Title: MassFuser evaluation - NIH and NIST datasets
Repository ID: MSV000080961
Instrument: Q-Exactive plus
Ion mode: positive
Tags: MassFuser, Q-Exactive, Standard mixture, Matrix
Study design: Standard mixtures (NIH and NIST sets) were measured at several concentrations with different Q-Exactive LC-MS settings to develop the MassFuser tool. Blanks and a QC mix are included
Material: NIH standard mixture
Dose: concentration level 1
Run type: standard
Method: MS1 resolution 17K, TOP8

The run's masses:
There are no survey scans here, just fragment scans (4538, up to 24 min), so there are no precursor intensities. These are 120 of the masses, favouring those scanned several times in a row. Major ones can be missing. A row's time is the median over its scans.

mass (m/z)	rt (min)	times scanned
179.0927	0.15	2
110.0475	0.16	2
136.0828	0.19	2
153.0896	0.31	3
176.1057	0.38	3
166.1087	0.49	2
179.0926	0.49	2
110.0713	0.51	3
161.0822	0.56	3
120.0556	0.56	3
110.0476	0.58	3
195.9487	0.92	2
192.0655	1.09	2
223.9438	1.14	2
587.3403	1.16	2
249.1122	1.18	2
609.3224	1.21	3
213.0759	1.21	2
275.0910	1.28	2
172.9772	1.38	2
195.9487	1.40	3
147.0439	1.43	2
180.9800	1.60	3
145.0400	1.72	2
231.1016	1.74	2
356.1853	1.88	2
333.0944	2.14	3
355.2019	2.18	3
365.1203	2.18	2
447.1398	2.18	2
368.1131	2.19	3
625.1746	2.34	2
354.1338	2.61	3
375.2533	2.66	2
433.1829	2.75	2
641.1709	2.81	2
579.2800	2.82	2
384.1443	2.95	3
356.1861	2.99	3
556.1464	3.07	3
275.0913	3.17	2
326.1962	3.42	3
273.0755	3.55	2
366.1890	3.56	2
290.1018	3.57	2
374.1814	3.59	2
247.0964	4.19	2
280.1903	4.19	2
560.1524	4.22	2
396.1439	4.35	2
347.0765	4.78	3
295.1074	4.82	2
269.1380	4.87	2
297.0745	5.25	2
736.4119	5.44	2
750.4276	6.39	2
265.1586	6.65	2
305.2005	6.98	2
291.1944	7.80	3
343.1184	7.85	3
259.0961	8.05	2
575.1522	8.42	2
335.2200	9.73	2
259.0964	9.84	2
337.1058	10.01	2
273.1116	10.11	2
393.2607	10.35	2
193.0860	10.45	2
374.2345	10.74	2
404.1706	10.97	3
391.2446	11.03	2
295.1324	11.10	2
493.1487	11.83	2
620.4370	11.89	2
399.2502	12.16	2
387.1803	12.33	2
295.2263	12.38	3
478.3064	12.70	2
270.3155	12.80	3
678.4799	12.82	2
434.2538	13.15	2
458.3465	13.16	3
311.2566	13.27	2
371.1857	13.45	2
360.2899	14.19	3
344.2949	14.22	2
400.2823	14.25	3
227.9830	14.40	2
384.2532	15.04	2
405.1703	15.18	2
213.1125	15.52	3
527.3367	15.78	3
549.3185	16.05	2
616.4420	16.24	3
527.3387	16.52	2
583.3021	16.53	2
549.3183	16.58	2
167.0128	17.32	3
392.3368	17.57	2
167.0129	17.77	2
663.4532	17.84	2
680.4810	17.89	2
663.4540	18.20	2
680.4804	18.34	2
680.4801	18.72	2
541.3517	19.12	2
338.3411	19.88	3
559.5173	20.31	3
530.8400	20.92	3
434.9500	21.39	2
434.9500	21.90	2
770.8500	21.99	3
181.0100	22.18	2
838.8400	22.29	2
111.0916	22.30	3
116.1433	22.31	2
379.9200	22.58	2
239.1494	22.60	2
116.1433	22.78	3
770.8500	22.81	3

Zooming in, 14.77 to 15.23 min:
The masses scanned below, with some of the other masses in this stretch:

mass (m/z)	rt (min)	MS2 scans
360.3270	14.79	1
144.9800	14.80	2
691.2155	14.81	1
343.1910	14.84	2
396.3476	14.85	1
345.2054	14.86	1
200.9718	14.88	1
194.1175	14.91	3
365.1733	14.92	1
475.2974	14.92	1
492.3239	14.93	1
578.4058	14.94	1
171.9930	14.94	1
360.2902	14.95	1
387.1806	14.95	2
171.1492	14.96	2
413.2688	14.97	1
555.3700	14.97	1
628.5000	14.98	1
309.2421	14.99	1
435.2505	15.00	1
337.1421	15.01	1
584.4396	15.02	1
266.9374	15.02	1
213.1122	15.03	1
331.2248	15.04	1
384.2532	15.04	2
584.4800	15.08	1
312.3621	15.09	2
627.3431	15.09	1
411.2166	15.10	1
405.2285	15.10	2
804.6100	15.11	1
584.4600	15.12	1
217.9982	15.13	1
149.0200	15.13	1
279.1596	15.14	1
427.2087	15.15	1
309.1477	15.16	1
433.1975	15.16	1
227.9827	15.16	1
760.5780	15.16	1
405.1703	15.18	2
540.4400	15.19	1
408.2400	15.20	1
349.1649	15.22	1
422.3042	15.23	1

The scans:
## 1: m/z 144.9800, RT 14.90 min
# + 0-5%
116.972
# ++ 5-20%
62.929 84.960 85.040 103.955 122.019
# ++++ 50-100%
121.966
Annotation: Reads as inorganic or metal-containing ion. A better scan would help confirm this. Confidence 0.78.

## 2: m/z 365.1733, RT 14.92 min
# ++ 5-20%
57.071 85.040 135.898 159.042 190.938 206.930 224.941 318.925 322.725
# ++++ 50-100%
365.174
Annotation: Ion formula C21H26NaO4+; adduct and structure open. This ion alone may not settle the call.

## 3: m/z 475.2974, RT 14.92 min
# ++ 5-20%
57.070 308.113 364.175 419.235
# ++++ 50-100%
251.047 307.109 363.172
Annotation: Losses from the precursor: C4H8 to 419.235. C28H44O4P+; most likely C28H43O4P as [M+H]+. No structure assigned. Confidence 0.90.

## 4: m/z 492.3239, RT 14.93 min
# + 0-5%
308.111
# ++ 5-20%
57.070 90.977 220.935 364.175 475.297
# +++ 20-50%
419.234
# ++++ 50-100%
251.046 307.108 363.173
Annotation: Comes out with scan 3, and together they fit one molecule, C28H43O4P, as [M+H]+ there and [M+NH4]+ here. Losses from the precursor: NH3 to 475.297. [M+NH4]+ of C28H43O4P; best candidate, uncertain: bis(2,4-ditert-butylphenyl) hydrogen phosphate, CC(C)(C)c1ccc(OP(=O)(O)Oc2ccc(C(C)(C)C)cc2C(C)(C)C)c(C(C)(C)C)c1. Confidence 0.64. Class: Organic phosphoric acids and derivatives.
Ranked candidates for C28H43O4P [M+NH4]+:
  64% bis(2,4-ditert-butylphenyl) hydrogen phosphate, CC(C)(C)c1ccc(OP(=O)(O)Oc2ccc(C(C)(C)C)cc2C(C)(C)C)c(C(C)(C)C)c1
  4% bis(2,6-ditert-butylphenyl) hydrogen phosphate, CC(C)(C)c1cccc(C(C)(C)C)c1OP(=O)(O)Oc1c(C(C)(C)C)cccc1C(C)(C)C
  3% bis(3,5-ditert-butylphenyl) hydrogen phosphate, CC(C)(C)c1cc(OP(=O)(O)Oc2cc(C(C)(C)C)cc(C(C)(C)C)c2)cc(C(C)(C)C)c1
  29% something else

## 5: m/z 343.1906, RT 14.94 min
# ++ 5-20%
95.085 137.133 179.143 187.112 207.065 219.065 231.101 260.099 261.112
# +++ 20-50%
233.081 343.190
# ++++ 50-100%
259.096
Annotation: C21H27O4+; most likely C21H26O4 as [M+H]+. No structure assigned. Confidence 0.96.
Ranked candidates for C21H26O4 [M+H]+:
  18% COc1cc(C)c2c3c(c(=O)oc2c1)C(C)(CCC=C(C)C)C(C)O3 (in silico)
  3% C=CC(C)(CCC=C(C)C)c1c(OC)cc(OC)c2ccc(=O)oc12 (in silico)
  79% something else

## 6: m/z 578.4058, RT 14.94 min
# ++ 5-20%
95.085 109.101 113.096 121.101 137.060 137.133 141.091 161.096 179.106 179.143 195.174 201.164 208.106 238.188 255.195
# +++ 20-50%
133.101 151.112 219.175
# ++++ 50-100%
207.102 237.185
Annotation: Best ion formula, uncertain: C33H56NO7+. The call may need more than this one scan. Confidence 0.65.

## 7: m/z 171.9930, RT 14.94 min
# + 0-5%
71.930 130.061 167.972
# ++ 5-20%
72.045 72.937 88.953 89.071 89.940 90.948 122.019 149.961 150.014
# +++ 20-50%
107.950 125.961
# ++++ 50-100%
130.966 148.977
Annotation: Reads as inorganic or metal-containing ion. Confidence 0.80.

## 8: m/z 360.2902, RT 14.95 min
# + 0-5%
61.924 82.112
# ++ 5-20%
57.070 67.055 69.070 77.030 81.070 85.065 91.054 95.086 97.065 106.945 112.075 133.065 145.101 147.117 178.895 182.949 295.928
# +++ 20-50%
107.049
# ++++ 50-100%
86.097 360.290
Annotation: Peaks explained: 147.117 C11H15+, 107.049 C7H7O+, 97.065 C6H9O+, 86.097 C5H12N+, 85.065 C5H9O+, 57.070 C4H9+. Best ion formula, uncertain: C23H38NO2+. Confidence 0.85.

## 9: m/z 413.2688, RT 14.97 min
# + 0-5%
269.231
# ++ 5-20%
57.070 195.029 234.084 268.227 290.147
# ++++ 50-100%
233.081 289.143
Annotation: Best ion formula, uncertain: C26H37O4+. Confidence 0.83.

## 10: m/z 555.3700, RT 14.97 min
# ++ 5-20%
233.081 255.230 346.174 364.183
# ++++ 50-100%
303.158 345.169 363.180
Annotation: Fragments: 363.180 C20H27O6+, 345.169 C20H25O5+, 303.158 C18H23O4+, 233.081 C13H13O4+. C34H51O6+; most likely C34H50O6 as [M+H]+. No structure assigned. Confidence 0.86. Class: Benzopyrans.
Ranked candidates for C34H50O6 [M+H]+:
  7% C=C(C)C(CC=C(C)C)CC1(CC=C(C)C)C(=O)C(C(CCC)CC(=O)OC)=C(OC)C2=C1OC(C)C(C)C2=O
  5% C=C(C)C1CC(CC2(CC=C(C)C)C(=O)C3=C(OC(C)C(C)C3=O)C(C(CCCCC)CC(=O)O)=C2O)C1(C)C
  4% C=C(C)CCC(CC1(CC=C(C)C)C(=O)C(C(CCC)CC(=O)OC)=C2OC(C)C(C)C(=O)C2=C1OC)C(=C)C
  3% C=C(C)C1CC(CC2(CC=C(C)C)C(=O)C(C(CCC)CC(=O)OC)=C3OC(C)C(C)C(=O)C3=C2OC)C1(C)C
  81% something else

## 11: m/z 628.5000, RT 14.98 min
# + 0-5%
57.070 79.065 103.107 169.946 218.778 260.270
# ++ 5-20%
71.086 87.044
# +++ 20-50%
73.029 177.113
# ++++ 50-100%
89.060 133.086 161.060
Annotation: [M+NH4]+ of C32H66O10; a weak lead is CCCCCCCCCCCCCCOCCOCCOCCOCCOCCOCCOCCOCCOCCO or something close to it. Confidence 0.61. Class: Organooxygen compounds.

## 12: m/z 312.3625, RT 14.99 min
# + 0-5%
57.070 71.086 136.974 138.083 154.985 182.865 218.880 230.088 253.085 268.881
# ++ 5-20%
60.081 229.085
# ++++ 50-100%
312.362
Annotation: Best ion formula, uncertain: C21H46N+.

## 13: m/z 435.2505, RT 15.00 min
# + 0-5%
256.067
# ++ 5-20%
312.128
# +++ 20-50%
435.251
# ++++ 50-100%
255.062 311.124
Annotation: Best ion formula, uncertain: C26H36NaO4+. This ion alone may not settle the call. Confidence 0.82.

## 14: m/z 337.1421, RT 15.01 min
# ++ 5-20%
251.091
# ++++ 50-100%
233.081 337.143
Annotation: Best ion formula, uncertain: C21H21O4+. A better scan would help confirm this. Confidence 0.66.
Ranked candidates for C21H20O4 [M+H]+:
  10% Cc1c(O)c2c(c(C(=O)C=Cc3ccccc3)c1O)OC(C)(C)C=C2
  90% something else

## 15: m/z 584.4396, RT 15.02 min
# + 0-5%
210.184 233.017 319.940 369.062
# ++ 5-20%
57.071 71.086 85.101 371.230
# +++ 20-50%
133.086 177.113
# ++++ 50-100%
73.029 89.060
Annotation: C29H62NO10+; most likely C29H58O10 as [M+NH4]+. No structure assigned. Confidence 0.97. Class: Carboxylic acids and derivatives.
Ranked candidates for C29H58O10 [M+NH4]+:
  7% CCCCCCCCCCCC1OCC(COCCOCCOCCOCCOCCOCCOCCO)O1
  6% CCCCCCCCCCCCOCCOCCOCCOCCOCCOCCOCCOCCOC=O (in silico)
  4% CCCCCCCCCCOCCOCCOCCOCCOCCOCCOCCOCCC(=O)OCC
  83% something else

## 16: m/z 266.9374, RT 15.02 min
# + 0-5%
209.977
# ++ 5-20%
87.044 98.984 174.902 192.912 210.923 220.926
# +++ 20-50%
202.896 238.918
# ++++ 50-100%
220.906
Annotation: Reads as inorganic or metal-containing ion. Confidence 0.80.

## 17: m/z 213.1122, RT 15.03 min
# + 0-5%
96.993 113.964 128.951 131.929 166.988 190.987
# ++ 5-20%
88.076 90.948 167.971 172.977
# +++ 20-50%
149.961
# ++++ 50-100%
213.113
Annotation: Reads as inorganic or metal-containing ion. Confidence 0.80.

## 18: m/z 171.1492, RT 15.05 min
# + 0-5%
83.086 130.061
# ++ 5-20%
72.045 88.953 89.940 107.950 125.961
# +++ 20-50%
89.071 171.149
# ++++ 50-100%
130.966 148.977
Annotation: Best ion formula, uncertain: C9H19N2O+. Some main peaks are unassigned, so the spectrum may be mixed.

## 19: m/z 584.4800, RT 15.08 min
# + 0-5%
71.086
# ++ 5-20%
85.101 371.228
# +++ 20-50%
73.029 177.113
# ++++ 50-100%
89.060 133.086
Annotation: Fragments with one fitting formula: 133.086 C6H13O3+, 89.060 C4H9O2+, 85.101 C6H13+, 73.029 C3H5O2+. Possible markers: 133.086 (polyethylene glycol unit), 89.060 (polyethylene glycol unit).

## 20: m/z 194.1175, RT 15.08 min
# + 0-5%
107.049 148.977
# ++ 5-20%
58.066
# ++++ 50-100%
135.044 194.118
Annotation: Losses from the precursor: C3H9N to 135.044. Fragments: 135.044 C8H7O2+, 107.049 C7H7O+, 58.066 C3H8N+. [M]+ of C11H16NO2; best candidate, uncertain: (4-carboxyphenyl)methyl-trimethylazanium, C[N+](C)(C)Cc1ccc(C(=O)O)cc1. Confidence 0.58.
Ranked candidates for C11H16NO2 [M]+:
  58% (4-carboxyphenyl)methyl-trimethylazanium, C[N+](C)(C)Cc1ccc(C(=O)O)cc1
  6% (3-carboxyphenyl)methyl-trimethylazanium, C[N+](C)(C)Cc1cccc(C(=O)O)c1
  36% something else

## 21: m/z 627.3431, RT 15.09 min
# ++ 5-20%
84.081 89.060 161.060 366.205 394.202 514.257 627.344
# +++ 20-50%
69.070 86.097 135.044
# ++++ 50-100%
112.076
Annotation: C38H47N2O6+; most likely C38H46N2O6 as [M+H]+. No structure assigned. Confidence 0.92. Class: Benzodioxoles.

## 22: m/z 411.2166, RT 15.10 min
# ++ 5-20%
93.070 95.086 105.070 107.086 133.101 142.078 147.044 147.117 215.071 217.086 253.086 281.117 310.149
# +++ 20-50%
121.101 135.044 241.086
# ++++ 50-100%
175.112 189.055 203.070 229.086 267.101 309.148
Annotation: Assigned product ions: 309.148 C20H21O3+, 203.070 C12H11O3+. C25H31O5+; most likely C25H30O5 as [M+H]+. No structure assigned. Confidence 0.76.
Ranked candidates for C25H30O5 [M+H]+:
  13% Cc1cccc2oc(=O)c3c(c12)OC1(C(=O)CC(C)C)OC3C2C(C)CCC2C1C
  4% CC1=C(C(=O)CC(C)C)OC(c2c(O)c3c(C)cccc3oc2=O)C2C(C)CCC12
  83% something else

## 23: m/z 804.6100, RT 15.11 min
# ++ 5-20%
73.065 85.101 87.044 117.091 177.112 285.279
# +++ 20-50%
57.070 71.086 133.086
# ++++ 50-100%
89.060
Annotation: Fragments with one fitting formula: 133.086 C6H13O3+, 89.060 C4H9O2+, 87.044 C4H7O2+, 71.086 C5H11+, 57.070 C4H9+. Possible markers: 133.086 (polyethylene glycol unit), 89.060 (polyethylene glycol unit).

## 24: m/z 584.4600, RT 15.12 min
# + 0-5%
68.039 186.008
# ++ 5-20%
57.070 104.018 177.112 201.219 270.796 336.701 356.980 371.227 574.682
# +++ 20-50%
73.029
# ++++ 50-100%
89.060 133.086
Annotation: Fragments with one fitting formula: 133.086 C6H13O3+, 89.060 C4H9O2+, 73.029 C3H5O2+, 57.070 C4H9+. Possible markers: 133.086 (polyethylene glycol unit), 89.060 (polyethylene glycol unit).

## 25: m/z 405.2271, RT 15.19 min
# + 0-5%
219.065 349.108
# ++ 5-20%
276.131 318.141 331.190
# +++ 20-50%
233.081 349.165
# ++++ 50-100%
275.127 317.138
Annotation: Assigned ions: 317.138 C18H21O5+, 275.127 C16H19O4+. C23H33O6+; most likely C23H32O6 as [M+H]+. No structure assigned. Confidence 0.99. Class: Benzopyrans.
Ranked candidates for C23H32O6 [M+H]+:
  16% CCCC(CC(=O)OC)c1c(O)c(CC=C(C)C)c(O)c2c1OC(C)C(C)C2=O
  8% CCCC(CC(=O)OC)c1c2c(c(O)c3c1OC(C)C(C)C3=O)CCC(C)(C)O2
  76% something else

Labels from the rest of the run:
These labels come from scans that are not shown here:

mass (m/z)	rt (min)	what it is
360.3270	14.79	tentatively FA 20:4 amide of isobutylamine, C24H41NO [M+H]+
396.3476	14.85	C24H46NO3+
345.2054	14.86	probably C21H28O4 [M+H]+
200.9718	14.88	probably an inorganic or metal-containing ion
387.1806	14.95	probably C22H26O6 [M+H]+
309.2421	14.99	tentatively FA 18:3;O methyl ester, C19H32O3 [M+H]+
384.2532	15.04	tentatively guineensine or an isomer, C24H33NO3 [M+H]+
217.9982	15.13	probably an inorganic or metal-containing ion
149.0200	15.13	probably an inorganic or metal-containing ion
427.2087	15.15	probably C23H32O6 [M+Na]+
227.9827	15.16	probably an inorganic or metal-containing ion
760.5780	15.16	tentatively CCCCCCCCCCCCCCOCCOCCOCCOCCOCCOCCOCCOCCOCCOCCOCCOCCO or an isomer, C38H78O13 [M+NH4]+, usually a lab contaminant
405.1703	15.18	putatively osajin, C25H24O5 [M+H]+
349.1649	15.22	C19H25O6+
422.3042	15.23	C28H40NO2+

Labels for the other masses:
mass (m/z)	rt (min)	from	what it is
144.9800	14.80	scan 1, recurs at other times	probably an inorganic or metal-containing ion (perhaps background, or a peak's tail)
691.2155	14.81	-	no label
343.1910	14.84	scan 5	probably C21H26O4 [M+H]+
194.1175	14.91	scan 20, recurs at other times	tentatively (4-carboxyphenyl)methyl-trimethylazanium, C11H16NO2 [M]+, usually a lab contaminant (perhaps background, or a peak's tail)
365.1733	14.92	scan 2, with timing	probably [M+Na]+ of the molecule that gives 343.1910 (C21H26O4)
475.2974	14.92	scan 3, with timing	probably [M+H]+ of the molecule that gives 492.3239 (C28H43O4P), usually a lab contaminant
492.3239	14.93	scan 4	tentatively bis(2,4-ditert-butylphenyl) hydrogen phosphate, C28H43O4P [M+NH4]+, usually a lab contaminant
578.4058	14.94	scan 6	tentatively C33H56NO7+
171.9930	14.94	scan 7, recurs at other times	probably an inorganic or metal-containing ion (perhaps background, or a peak's tail)
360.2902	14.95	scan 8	tentatively C23H38NO2+
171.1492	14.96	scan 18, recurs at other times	tentatively C9H19N2O+ (the spectrum may be mixed) (perhaps background, or a peak's tail)
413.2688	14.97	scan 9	tentatively C26H37O4+
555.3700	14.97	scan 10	probably C34H50O6 [M+H]+
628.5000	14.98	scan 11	tentatively CCCCCCCCCCCCCCOCCOCCOCCOCCOCCOCCOCCOCCOCCO or an isomer, C32H66O10 [M+NH4]+, usually a lab contaminant
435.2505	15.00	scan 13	tentatively C26H36NaO4+
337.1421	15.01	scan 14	tentatively C21H21O4+
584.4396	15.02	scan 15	probably C29H58O10 [M+NH4]+
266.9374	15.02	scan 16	probably an inorganic or metal-containing ion
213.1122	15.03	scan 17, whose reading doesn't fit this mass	no label
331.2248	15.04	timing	probably [M+Na]+ of the molecule that gives 309.2421 (tentatively FA 18:3;O methyl ester)
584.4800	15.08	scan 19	no label
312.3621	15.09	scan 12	tentatively C21H46N+
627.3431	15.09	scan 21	probably C38H46N2O6 [M+H]+
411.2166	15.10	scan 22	probably C25H30O5 [M+H]+
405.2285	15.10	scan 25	probably C23H32O6 [M+H]+
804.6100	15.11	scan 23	no label
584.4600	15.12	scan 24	no label
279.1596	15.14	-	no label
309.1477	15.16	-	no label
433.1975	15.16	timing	probably [M+Na]+ of the molecule that gives 411.2166 (C25H30O5)
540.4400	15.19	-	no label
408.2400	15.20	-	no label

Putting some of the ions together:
- At 14.84 min, 2 masses probably come from one molecule, C21H26O4: 343.1910 [M+H]+ and 365.1733 [M+Na]+.
- At 14.93 min, 2 masses probably come from one molecule, tentatively bis(2,4-ditert-butylphenyl) hydrogen phosphate (C28H43O4P), usually a lab contaminant: 492.3239 [M+NH4]+ and 475.2974 [M+H]+.
- At 14.99 min, 2 masses probably come from one molecule, tentatively FA 18:3;O methyl ester (C19H32O3): 309.2421 [M+H]+ and 331.2248 [M+Na]+.
- At 15.10 min, 2 masses probably come from one molecule, C25H30O5: 411.2166 [M+H]+ and 433.1975 [M+Na]+.